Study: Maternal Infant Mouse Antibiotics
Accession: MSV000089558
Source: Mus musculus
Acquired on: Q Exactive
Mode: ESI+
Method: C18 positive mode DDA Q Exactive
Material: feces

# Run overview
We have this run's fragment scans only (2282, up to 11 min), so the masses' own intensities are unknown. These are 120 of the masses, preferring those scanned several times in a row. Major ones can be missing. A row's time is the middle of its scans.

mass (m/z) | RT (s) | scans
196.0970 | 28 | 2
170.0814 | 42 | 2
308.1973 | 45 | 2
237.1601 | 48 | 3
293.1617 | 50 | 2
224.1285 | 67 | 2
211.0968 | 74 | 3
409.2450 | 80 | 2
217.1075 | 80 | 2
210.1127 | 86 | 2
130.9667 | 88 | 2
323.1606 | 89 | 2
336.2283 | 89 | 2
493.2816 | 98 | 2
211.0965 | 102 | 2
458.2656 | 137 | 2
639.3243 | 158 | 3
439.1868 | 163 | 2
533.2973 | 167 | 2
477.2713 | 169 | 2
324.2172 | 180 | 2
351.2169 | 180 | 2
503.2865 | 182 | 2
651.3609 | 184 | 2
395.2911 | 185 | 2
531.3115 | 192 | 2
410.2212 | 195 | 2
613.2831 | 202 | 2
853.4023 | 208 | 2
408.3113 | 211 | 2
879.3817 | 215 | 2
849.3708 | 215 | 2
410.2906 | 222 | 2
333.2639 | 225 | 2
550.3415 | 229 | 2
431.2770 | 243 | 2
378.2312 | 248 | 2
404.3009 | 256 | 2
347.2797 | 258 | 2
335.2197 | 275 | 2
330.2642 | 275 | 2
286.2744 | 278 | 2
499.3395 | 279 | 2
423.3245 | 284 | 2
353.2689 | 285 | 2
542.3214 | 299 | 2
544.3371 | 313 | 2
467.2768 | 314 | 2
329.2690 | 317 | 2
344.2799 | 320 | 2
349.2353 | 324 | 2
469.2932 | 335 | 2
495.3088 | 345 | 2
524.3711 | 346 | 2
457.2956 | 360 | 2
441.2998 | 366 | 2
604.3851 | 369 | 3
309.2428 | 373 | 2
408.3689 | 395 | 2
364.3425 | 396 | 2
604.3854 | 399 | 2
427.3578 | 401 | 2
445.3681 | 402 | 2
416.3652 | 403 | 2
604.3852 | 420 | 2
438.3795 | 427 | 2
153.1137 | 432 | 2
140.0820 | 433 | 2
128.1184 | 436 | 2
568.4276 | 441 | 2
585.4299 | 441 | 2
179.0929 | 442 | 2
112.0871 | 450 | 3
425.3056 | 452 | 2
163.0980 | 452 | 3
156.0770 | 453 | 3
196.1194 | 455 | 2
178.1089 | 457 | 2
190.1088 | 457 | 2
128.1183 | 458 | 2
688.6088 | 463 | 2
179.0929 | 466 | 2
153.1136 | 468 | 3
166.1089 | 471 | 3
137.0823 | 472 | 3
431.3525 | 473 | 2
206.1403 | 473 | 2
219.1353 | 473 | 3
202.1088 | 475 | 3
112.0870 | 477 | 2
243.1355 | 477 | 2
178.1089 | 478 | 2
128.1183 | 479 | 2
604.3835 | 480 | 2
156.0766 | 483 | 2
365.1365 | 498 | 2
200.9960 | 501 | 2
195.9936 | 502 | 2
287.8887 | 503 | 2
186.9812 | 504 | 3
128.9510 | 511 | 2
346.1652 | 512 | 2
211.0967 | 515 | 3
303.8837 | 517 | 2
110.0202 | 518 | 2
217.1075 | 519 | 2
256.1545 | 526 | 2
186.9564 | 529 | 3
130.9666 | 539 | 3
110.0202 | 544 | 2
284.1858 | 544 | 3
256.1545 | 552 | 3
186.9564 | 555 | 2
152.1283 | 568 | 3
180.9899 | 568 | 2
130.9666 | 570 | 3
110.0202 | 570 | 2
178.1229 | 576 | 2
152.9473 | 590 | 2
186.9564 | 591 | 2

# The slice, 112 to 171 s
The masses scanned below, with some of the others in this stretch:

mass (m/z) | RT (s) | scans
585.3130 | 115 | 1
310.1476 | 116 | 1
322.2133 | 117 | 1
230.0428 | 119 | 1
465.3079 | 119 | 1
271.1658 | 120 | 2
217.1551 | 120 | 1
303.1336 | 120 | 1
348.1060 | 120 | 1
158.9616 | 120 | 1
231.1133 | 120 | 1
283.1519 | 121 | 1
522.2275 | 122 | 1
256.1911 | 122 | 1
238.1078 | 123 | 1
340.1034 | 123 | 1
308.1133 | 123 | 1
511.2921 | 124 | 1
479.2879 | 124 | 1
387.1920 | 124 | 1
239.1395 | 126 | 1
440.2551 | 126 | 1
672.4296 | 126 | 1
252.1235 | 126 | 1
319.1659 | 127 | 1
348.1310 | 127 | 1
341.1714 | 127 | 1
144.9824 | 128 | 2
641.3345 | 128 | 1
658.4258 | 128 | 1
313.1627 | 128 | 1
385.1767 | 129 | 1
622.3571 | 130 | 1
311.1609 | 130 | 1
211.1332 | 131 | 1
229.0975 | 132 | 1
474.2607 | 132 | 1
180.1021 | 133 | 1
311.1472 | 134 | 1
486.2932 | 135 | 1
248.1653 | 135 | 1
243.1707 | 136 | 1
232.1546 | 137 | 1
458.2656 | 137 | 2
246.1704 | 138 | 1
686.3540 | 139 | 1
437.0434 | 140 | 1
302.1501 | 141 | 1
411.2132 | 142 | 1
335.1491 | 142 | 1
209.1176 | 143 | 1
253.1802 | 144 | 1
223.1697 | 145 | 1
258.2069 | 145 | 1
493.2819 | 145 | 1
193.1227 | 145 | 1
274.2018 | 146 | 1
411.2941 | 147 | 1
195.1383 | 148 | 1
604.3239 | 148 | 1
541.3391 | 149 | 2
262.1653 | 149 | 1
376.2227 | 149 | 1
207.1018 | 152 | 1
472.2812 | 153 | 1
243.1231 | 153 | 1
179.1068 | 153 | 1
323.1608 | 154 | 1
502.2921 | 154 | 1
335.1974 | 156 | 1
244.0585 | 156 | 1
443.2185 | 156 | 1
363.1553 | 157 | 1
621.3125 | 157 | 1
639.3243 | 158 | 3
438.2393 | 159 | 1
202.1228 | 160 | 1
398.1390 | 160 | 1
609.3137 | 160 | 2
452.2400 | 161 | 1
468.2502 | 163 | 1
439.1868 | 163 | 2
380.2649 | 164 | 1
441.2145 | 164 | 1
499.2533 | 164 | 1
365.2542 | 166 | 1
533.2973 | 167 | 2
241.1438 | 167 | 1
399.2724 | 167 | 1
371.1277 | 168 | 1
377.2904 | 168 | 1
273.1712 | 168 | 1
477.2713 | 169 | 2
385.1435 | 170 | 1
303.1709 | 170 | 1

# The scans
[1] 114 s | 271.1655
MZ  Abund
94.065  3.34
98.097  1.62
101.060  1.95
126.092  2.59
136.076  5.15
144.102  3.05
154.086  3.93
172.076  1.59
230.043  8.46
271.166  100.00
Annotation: Tentative composition C13H23N2O4+. This ion alone may not settle the call.
Peak formulas, by exact mass: 94.065 = C6H8N+; 98.097 = C6H12N+; 101.060 = C5H9O2+; 126.092 = C7H12NO+; 136.076 = C8H10NO+; 144.102 = C7H14NO2+; 154.086 = C8H12NO2+; 172.076 = C11H10NO+; 271.166 = C13H23N2O4+ precursor

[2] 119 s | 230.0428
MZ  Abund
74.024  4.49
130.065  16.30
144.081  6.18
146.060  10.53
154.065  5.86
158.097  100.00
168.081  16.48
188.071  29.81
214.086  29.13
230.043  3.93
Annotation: Tentative composition C10H9NNaO4+. This ion alone may not settle the call. Some main peaks are unassigned, so the spectrum may be mixed.

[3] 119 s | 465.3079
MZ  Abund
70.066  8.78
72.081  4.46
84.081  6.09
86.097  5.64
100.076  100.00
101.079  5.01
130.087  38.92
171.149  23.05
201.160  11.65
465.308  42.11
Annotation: Tentative composition C24H41N4O5+.
Peak formulas, by exact mass: 70.066 = C4H8N+; 72.081 = C4H10N+; 84.081 = C5H10N+; 86.097 = C5H12N+; 100.076 = C5H10NO+; 130.087 = C6H12NO2+; 171.149 = C9H19N2O+; 201.160 = C10H21N2O2+; 465.308 = C24H41N4O5+ precursor

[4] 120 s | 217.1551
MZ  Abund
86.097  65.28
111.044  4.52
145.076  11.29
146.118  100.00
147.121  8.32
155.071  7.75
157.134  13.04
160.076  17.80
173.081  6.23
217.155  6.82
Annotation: Ion C10H21N2O3+, likely [M+H]+ of C10H20N2O3; structure open. Likely class: Carboxylic acids and derivatives.
Peak formulas, by exact mass: 86.097 = C5H12N+; 111.044 = C6H7O2+; 146.118 = C7H16NO2+ (loss of C3H5NO); 157.134 = C8H17N2O+ (loss of C2H4O2); 217.155 = C10H21N2O3+ precursor

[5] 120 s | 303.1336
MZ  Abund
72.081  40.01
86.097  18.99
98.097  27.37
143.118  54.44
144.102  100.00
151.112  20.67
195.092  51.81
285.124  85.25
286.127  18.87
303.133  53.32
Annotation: Ion C16H19N2O4+, likely [M+H]+ of C16H18N2O4; structure open. A better scan would help confirm this.
Peak formulas, by exact mass: 72.081 = C4H10N+; 86.097 = C5H12N+; 98.097 = C6H12N+; 144.102 = C7H14NO2+; 151.112 = C10H15O+; 195.092 = C13H11N2+; 285.124 = C16H17N2O3+ (loss of H2O); 303.133 = C16H19N2O4+ precursor
Ranked candidates for C16H18N2O4 [M+H]+: Aspergillspin B, OCC(O)C(O)CC(O)c1nccc2c1[nH]c1ccccc12 (42%); other (58%)

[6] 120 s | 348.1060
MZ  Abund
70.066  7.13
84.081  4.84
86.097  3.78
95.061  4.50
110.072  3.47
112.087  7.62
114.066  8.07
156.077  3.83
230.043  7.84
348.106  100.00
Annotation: By mass alone: 156.077 C6H10N3O2+, 114.066 C4H8N3O+, 112.087 C5H10N3+, 110.072 C5H8N3+, 95.061 C5H7N2+, 86.097 C5H12N+, 84.081 C5H10N+, 70.066 C4H8N+. No formula scored well. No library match.

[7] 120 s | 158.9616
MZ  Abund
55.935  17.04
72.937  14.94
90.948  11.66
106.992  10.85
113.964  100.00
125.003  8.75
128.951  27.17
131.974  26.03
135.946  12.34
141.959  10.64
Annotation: Likely salt cluster ion.

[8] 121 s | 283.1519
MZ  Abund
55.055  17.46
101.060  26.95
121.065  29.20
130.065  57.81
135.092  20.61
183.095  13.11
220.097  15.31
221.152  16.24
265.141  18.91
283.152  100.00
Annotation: Precursor loses H2O to 265.141. By mass alone: 135.092 C8H11N2+, 130.065 C9H8N+, 101.060 C5H9O2+. Ranked ion formulas (unconfirmed): C11H19N6O3+ 0.17. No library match.

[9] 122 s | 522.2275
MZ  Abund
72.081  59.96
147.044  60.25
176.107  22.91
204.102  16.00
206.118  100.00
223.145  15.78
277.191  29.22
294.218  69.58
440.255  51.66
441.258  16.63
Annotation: By mass alone: 72.081 C4H10N+. Ranked ion formulas (unconfirmed): C25H36N3O7S+ 0.42. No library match.

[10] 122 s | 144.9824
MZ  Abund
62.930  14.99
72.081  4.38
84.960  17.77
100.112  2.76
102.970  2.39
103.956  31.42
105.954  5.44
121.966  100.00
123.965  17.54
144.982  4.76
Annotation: Likely inorganic or metal-containing ion.

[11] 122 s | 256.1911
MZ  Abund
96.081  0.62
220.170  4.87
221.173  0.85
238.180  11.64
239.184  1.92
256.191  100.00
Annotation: Ion C14H26NO3+, likely [M+H]+ of C14H25NO3; structure open.
Peak formulas, by exact mass: 96.081 = C6H10N+; 220.170 = C14H22NO+ (loss of 2 H2O); 238.180 = C14H24NO2+ (loss of H2O); 256.191 = C14H26NO3+ precursor

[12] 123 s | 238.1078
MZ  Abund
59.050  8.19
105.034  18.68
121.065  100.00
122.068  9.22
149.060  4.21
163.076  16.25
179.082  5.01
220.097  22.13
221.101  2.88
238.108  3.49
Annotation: The ion is C12H16NO4+. Likely class: Phenols.
Peak formulas, by exact mass: 59.050 = C3H7O+; 105.034 = C7H5O+; 121.065 = C8H9O+; 149.060 = C9H9O2+ (loss of C3H7NO2); 163.076 = C10H11O2+ (loss of C2H5NO2); 220.097 = C12H14NO3+ (loss of H2O); 238.108 = C12H16NO4+ precursor

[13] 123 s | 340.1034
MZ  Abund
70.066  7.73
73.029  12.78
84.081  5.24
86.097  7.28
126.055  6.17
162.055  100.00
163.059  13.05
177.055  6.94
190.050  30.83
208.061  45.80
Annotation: Ion C15H18NO8+, likely [M+H]+ of C15H17NO8; structure open.
Peak formulas, by exact mass: 70.066 = C4H8N+; 73.029 = C3H5O2+; 84.081 = C5H10N+; 86.097 = C5H12N+; 126.055 = C6H8NO2+; 162.055 = C9H8NO2+; 177.055 = C10H9O3+; 190.050 = C10H8NO3+; 208.061 = C10H10NO4+

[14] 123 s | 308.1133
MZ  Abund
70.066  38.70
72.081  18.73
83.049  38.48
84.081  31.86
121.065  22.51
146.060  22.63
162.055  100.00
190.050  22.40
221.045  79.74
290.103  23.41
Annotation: Ion C15H18NO6+, likely [M+H]+ of C15H17NO6; structure open.
Peak formulas, by exact mass: 70.066 = C4H8N+; 72.081 = C4H10N+; 83.049 = C5H7O+; 84.081 = C5H10N+; 121.065 = C8H9O+; 146.060 = C9H8NO+; 162.055 = C9H8NO2+; 190.050 = C10H8NO3+; 221.045 = C11H9O5+ (loss of C4H9NO); 290.103 = C15H16NO5+ (loss of H2O)

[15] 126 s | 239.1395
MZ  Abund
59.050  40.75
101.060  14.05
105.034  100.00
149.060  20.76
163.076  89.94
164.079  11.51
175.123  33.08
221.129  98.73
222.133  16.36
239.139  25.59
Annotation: The ion is C12H19N2O3+.
Peak formulas, by exact mass: 59.050 = C3H7O+; 101.060 = C5H9O2+; 105.034 = C7H5O+; 149.060 = C9H9O2+ (loss of C3H10N2O); 163.076 = C10H11O2+ (loss of C2H8N2O); 175.123 = C11H15N2+ (loss of CH2O2 + H2O); 221.129 = C12H17N2O2+ (loss of H2O); 239.139 = C12H19N2O3+ precursor
Ranked candidates for C12H15NO3 [M+NH4]+: Carbofuran, CNC(=O)Oc1cccc2c1OC(C)(C)C2 (16%); other (84%)

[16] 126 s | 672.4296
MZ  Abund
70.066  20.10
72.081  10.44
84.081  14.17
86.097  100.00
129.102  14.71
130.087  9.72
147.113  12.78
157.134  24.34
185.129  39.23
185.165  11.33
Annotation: Ion C31H58N7O9+, likely [M+H]+ of C31H57N7O9; structure open. Likely class: Carboxylic acids and derivatives.
Peak formulas, by exact mass: 70.066 = C4H8N+; 72.081 = C4H10N+; 84.081 = C5H10N+; 86.097 = C5H12N+; 129.102 = C6H13N2O+; 130.087 = C6H12NO2+; 147.113 = C6H15N2O2+; 157.134 = C8H17N2O+; 185.129 = C9H17N2O2+; 185.165 = C10H21N2O+

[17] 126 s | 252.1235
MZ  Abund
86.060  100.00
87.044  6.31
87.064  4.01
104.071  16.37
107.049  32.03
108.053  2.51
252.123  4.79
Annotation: Ion C13H18NO4+, likely [M+H]+ of C13H17NO4; structure open. Likely class: Carboxylic acids and derivatives.
Peak formulas, by exact mass: 86.060 = C4H8NO+; 87.044 = C4H7O2+; 104.071 = C4H10NO2+; 107.049 = C7H7O+; 252.123 = C13H18NO4+ precursor
Ranked candidates for C13H17NO4 [M+H]+: O=C(O)CCCNC(=O)CCc1ccc(O)cc1 (in silico) (21%); other (79%)

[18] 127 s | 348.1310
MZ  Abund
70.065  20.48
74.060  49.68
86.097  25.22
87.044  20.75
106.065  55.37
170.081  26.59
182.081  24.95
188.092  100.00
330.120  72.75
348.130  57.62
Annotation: Level 4: C15H18N5O5+.
Peak formulas, by exact mass: 70.065 = C4H8N+; 74.060 = C3H8NO+; 86.097 = C5H12N+; 87.044 = C4H7O2+; 106.065 = C7H8N+; 170.081 = C8H12NO3+; 182.081 = C9H12NO3+; 188.092 = C8H14NO4+; 330.120 = C15H16N5O4+ (loss of H2O); 348.130 = C15H18N5O5+ precursor

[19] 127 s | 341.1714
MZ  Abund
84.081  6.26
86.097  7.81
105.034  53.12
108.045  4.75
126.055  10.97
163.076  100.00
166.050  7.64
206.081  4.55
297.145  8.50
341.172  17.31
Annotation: Tentative composition C16H25N2O6+.
Peak formulas, by exact mass: 84.081 = C5H10N+; 86.097 = C5H12N+; 105.034 = C7H5O+; 108.045 = C6H6NO+; 126.055 = C6H8NO2+; 163.076 = C10H11O2+; 166.050 = C8H8NO3+; 206.081 = C11H12NO3+; 297.145 = C14H21N2O5+ (loss of C2H4O); 341.172 = C16H25N2O6+ precursor

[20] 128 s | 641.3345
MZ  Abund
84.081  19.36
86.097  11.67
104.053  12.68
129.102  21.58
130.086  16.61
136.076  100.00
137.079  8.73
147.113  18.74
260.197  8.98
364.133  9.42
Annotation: Ion C29H49N6O8S+, likely [M+H]+ of C29H48N6O8S; structure open. Likely class: Polypeptides.
Peak formulas, by exact mass: 84.081 = C5H10N+; 86.097 = C5H12N+; 104.053 = C4H10NS+; 129.102 = C6H13N2O+; 130.086 = C6H12NO2+; 136.076 = C8H10NO+; 147.113 = C6H15N2O2+; 260.197 = C12H26N3O3+; 364.133 = C17H22N3O4S+

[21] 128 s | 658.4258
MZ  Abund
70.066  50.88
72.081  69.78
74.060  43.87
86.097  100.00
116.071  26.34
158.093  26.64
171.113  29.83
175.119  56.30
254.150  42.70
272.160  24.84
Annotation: Ion C29H56N9O8+, likely [M+H]+ of C29H55N9O8; structure open.
Peak formulas, by exact mass: 70.066 = C4H8N+; 72.081 = C4H10N+; 74.060 = C3H8NO+; 86.097 = C5H12N+; 116.071 = C5H10NO2+; 158.093 = C6H12N3O2+; 171.113 = C8H15N2O2+; 175.119 = C6H15N4O2+; 254.150 = C12H20N3O3+; 272.160 = C12H22N3O4+

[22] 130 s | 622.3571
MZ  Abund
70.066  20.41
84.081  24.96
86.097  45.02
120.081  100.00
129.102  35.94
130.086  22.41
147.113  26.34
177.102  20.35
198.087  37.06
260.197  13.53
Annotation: The ion is C29H48N7O8+. Likely class: Polypeptides.
Peak formulas, by exact mass: 70.066 = C4H8N+; 84.081 = C5H10N+; 86.097 = C5H12N+; 120.081 = C8H10N+; 129.102 = C6H13N2O+; 130.086 = C6H12NO2+; 147.113 = C6H15N2O2+; 177.102 = C10H13N2O+; 198.087 = C8H12N3O3+; 260.197 = C12H26N3O3+

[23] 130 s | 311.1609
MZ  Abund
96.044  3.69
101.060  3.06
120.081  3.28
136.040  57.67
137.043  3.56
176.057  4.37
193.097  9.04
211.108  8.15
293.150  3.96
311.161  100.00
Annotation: Ion C15H23N2O5+; neutral C15H22N2O5, RDBE 6; structure open.
Peak formulas, by exact mass: 96.044 = C5H6NO+; 101.060 = C5H9O2+; 120.081 = C8H10N+; 136.040 = C7H6NO2+; 193.097 = C10H13N2O2+; 211.108 = C10H15N2O3+; 293.150 = C15H21N2O4+ (loss of H2O); 311.161 = C15H23N2O5+ precursor

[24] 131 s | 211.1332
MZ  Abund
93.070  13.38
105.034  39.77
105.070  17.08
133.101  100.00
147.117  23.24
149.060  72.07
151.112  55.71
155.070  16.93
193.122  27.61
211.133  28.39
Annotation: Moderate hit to Jasmonic acid, C1(=O)CCC(CC(=O)O)C1CC=CCC; C12H18O3 as [M+H]+. The formula is firmer than the structure. Class: Lipids and lipid-like molecules / Fatty Acyls.
Peak formulas, by exact mass: 93.070 = C7H9+; 105.070 = C8H9+; 133.101 = C10H13+ (loss of C2H6O3); 147.117 = C11H15+ (loss of CH2O2 + H2O); 151.112 = C10H15O+ (loss of C2H4O2); 155.070 = C8H11O3+ (loss of C4H8); 193.122 = C12H17O2+ (loss of H2O); 211.133 = C12H19O3+ precursor

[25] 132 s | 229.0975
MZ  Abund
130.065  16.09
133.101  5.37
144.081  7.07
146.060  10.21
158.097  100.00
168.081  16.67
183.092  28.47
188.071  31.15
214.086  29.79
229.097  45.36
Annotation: The ion is C13H13N2O2+.
Peak formulas, by exact mass: 130.065 = C9H8N+ (loss of C4H5NO2); 133.101 = C10H13+ (loss of C3N2O2); 144.081 = C10H10N+ (loss of C3H3NO2); 146.060 = C9H8NO+ (loss of C4H5NO); 158.097 = C11H12N+ (loss of C2HNO2); 168.081 = C12H10N+ (loss of CH3NO2); 183.092 = C12H11N2+ (loss of CH2O2); 188.071 = C11H10NO2+ (loss of C2H3N); 229.097 = C13H13N2O2+ precursor

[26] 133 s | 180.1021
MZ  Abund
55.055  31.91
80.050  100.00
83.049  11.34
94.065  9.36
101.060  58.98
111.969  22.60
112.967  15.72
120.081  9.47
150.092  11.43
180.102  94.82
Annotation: The ion is C10H14NO2+.
Peak formulas, by exact mass: 55.055 = C4H7+; 80.050 = C5H6N+; 83.049 = C5H7O+ (loss of C5H7NO); 94.065 = C6H8N+ (loss of C4H6O2); 101.060 = C5H9O2+ (loss of C5H5N); 120.081 = C8H10N+ (loss of C2H4O2); 150.092 = C9H12NO+ (loss of CH2O); 180.102 = C10H14NO2+ precursor
Ranked candidates for C10H14NO2 [M]+: carboxybutylpyridinium, O=C(O)CCCC[n+]1ccccc1 (16%); other (84%)

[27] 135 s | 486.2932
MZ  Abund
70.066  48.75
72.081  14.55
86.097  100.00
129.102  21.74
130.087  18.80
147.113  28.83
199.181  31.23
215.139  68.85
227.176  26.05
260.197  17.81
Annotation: Ion C22H40N5O7+, likely [M+H]+ of C22H39N5O7; structure open. Likely class: Polypeptides.
Peak formulas, by exact mass: 70.066 = C4H8N+; 72.081 = C4H10N+; 86.097 = C5H12N+; 129.102 = C6H13N2O+; 130.087 = C6H12NO2+; 147.113 = C6H15N2O2+; 199.181 = C11H23N2O+; 215.139 = C10H19N2O3+; 227.176 = C12H23N2O2+; 260.197 = C12H26N3O3+

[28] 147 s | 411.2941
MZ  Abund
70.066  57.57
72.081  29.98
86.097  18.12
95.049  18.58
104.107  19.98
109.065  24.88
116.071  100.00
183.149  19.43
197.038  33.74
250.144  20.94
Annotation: By mass alone: 116.071 C5H10NO2+, 109.065 C7H9O+, 104.107 C5H14NO+, 95.049 C6H7O+, 86.097 C5H12N+, 72.081 C4H10N+, 70.066 C4H8N+. No formula scored well. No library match.

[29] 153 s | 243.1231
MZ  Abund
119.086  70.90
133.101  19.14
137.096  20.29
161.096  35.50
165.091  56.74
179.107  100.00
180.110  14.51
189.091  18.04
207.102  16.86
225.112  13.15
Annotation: The ion is C12H19O5+.
Peak formulas, by exact mass: 119.086 = C9H11+; 133.101 = C10H13+; 137.096 = C9H13O+; 161.096 = C11H13O+; 165.091 = C10H13O2+ (loss of C2H6O3); 179.107 = C11H15O2+ (loss of CH2O2 + H2O); 189.091 = C12H13O2+ (loss of 3 H2O); 207.102 = C12H15O3+ (loss of 2 H2O); 225.112 = C12H17O4+ (loss of H2O)

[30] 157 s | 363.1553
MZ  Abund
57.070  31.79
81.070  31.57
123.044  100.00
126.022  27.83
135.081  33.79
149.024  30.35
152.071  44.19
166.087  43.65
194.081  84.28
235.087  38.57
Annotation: Tentative composition C18H23N2O6+. This spectrum alone may not be enough to confirm it.
Peak formulas, by exact mass: 57.070 = C4H9+; 81.070 = C6H9+; 123.044 = C7H7O2+; 135.081 = C9H11O+; 149.024 = C8H5O3+; 152.071 = C8H10NO2+; 166.087 = C9H12NO2+; 194.081 = C10H12NO3+; 235.087 = C15H11N2O+

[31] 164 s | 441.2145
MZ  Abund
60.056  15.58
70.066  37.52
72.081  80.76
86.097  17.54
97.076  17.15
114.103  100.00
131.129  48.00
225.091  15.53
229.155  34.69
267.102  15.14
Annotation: Ion C23H29N4O5+, likely [M+H]+ of C23H28N4O5; structure open. A better scan would help confirm this.
Peak formulas, by exact mass: 70.066 = C4H8N+; 72.081 = C4H10N+; 86.097 = C5H12N+; 97.076 = C5H9N2+; 114.103 = C5H12N3+; 131.129 = C5H15N4+; 225.091 = C15H13O2+; 229.155 = C11H21N2O3+; 267.102 = C17H15O3+

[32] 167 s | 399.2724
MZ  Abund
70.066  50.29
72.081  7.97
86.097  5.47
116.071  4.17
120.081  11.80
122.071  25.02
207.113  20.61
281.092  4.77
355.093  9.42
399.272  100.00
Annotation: By mass alone: 122.071 C6H8N3+, 120.081 C8H10N+, 116.071 C5H10NO2+, 86.097 C5H12N+, 72.081 C4H10N+, 70.066 C4H8N+. Ranked ion formulas (unconfirmed): C18H35N6O4+ 0.09. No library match.

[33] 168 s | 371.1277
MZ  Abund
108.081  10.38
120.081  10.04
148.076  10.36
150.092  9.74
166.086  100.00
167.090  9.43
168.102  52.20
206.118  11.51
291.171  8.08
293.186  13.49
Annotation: Ranked ion formulas (unconfirmed): C16H23N2O6S+ 0.63. The first would be C16H22N2O6S as [M+H]+. Assuming C16H23N2O6S+: assigned ions: 291.171 C16H23N2O3+, 206.118 C12H16NO2+, 168.102 C9H14NO2+, 166.086 C9H12NO2+, 150.092 C9H12NO+, 148.076 C9H10NO+, 120.081 C8H10N+, 108.081 C7H10N+. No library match.

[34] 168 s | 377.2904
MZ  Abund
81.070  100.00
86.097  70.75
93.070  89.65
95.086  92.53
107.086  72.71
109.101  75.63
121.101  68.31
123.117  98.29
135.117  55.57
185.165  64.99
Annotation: By mass alone: 135.117 C10H15+, 123.117 C9H15+, 109.101 C8H13+, 107.086 C8H11+, 95.086 C7H11+, 93.070 C7H9+, 86.097 C5H12N+, 81.070 C6H9+. No formula scored well. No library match.

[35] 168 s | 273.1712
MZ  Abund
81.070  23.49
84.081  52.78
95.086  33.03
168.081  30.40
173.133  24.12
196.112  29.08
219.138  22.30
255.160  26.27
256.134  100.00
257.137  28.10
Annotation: Precursor loses H2O to 255.160, 3 H2O to 219.138. By mass alone: 95.086 C7H11+, 84.081 C5H10N+, 81.070 C6H9+. No formula scored well. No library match.

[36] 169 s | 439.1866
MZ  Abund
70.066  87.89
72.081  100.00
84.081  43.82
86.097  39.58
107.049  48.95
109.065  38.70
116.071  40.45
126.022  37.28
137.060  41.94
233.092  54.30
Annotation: Ion C24H27N2O6+, likely [M+H]+ of C24H26N2O6; structure open. A better scan would help confirm this.
Peak formulas, by exact mass: 70.066 = C4H8N+; 72.081 = C4H10N+; 84.081 = C5H10N+; 86.097 = C5H12N+; 107.049 = C7H7O+; 109.065 = C7H9O+; 116.071 = C5H10NO2+; 137.060 = C8H9O2+; 233.092 = C12H13N2O3+

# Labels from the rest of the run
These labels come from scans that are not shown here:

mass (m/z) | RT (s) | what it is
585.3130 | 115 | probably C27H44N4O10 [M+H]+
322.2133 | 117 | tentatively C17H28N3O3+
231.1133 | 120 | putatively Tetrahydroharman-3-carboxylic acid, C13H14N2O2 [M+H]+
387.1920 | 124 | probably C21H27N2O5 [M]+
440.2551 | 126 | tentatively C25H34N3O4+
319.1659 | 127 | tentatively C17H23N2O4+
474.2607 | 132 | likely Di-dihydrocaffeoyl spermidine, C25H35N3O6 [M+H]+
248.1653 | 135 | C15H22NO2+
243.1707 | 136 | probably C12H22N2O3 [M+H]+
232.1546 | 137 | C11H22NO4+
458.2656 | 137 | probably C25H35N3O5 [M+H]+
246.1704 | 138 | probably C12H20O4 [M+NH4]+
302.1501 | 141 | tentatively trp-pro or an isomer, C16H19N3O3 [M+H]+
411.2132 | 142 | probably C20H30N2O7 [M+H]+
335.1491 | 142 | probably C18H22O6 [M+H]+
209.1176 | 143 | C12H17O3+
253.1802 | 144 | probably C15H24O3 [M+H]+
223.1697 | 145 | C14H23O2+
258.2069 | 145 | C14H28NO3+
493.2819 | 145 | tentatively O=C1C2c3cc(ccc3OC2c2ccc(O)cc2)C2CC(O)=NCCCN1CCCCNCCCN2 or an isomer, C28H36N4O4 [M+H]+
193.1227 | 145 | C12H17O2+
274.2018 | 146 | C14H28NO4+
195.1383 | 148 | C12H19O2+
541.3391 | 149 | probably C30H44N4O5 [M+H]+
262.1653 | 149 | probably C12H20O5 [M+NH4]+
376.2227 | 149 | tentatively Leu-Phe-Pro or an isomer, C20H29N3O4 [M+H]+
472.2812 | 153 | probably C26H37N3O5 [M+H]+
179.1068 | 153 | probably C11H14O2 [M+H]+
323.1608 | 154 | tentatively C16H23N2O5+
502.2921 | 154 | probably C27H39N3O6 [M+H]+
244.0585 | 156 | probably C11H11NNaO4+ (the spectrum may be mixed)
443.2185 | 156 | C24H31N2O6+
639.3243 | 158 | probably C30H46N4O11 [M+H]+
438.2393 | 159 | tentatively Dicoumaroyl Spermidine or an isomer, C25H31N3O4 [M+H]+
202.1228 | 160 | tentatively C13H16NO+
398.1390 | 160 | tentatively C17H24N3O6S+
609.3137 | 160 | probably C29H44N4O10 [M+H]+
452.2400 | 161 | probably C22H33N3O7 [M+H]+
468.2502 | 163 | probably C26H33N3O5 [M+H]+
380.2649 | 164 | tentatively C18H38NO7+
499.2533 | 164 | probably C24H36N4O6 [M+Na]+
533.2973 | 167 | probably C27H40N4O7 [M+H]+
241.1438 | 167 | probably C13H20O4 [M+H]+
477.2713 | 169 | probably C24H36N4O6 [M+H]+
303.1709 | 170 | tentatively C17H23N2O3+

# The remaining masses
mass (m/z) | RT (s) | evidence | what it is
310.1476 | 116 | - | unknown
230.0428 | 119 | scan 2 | tentatively C10H9NNaO4+ (the spectrum may be mixed)
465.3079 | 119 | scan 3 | tentatively C24H41N4O5+
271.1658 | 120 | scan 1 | tentatively C13H23N2O4+
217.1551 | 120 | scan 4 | probably C10H20N2O3 [M+H]+
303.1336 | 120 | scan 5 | probably C16H18N2O4 [M+H]+
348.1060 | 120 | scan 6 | unknown
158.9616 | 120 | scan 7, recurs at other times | probably a salt cluster ion (perhaps background, or a peak's tail)
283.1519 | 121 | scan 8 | unknown
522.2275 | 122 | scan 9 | unknown
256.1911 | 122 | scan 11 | probably C14H25NO3 [M+H]+
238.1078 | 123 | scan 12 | C12H16NO4+
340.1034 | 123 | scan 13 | probably C15H17NO8 [M+H]+
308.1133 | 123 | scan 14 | probably C15H17NO6 [M+H]+
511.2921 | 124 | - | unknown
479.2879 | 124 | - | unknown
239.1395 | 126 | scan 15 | C12H19N2O3+
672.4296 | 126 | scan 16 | probably C31H57N7O9 [M+H]+
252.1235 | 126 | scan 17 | probably C13H17NO4 [M+H]+
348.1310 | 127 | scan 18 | C15H18N5O5+
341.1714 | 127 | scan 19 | tentatively C16H25N2O6+
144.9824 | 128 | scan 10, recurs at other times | probably an inorganic or metal-containing ion (perhaps background, or a peak's tail)
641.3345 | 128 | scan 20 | probably C29H48N6O8S [M+H]+
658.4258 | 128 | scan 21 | probably C29H55N9O8 [M+H]+
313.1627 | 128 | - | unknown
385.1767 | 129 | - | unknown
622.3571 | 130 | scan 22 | C29H48N7O8+
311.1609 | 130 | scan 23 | C15H23N2O5+
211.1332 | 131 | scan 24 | tentatively Jasmonic acid or an isomer, C12H18O3 [M+H]+
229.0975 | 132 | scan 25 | C13H13N2O2+
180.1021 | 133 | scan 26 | C10H14NO2+
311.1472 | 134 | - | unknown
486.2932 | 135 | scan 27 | probably C22H39N5O7 [M+H]+
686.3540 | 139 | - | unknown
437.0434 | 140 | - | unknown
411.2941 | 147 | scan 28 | unknown
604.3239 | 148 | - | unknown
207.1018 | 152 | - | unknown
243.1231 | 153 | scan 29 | C12H19O5+
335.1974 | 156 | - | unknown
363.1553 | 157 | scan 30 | tentatively C18H23N2O6+
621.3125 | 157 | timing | probably [M+H-H2O]+ of the molecule that gives 639.3243 (C30H46N4O11)
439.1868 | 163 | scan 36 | probably C24H26N2O6 [M+H]+
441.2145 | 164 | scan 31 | probably C23H28N4O5 [M+H]+
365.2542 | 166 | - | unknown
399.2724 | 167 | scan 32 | unknown
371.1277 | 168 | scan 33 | unknown
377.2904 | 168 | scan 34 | unknown
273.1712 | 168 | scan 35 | unknown
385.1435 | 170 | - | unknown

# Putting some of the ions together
- At 158 s, 2 masses probably come from one molecule, C30H46N4O11: 639.3243 [M+H]+ and 621.3125 [M+H-H2O]+.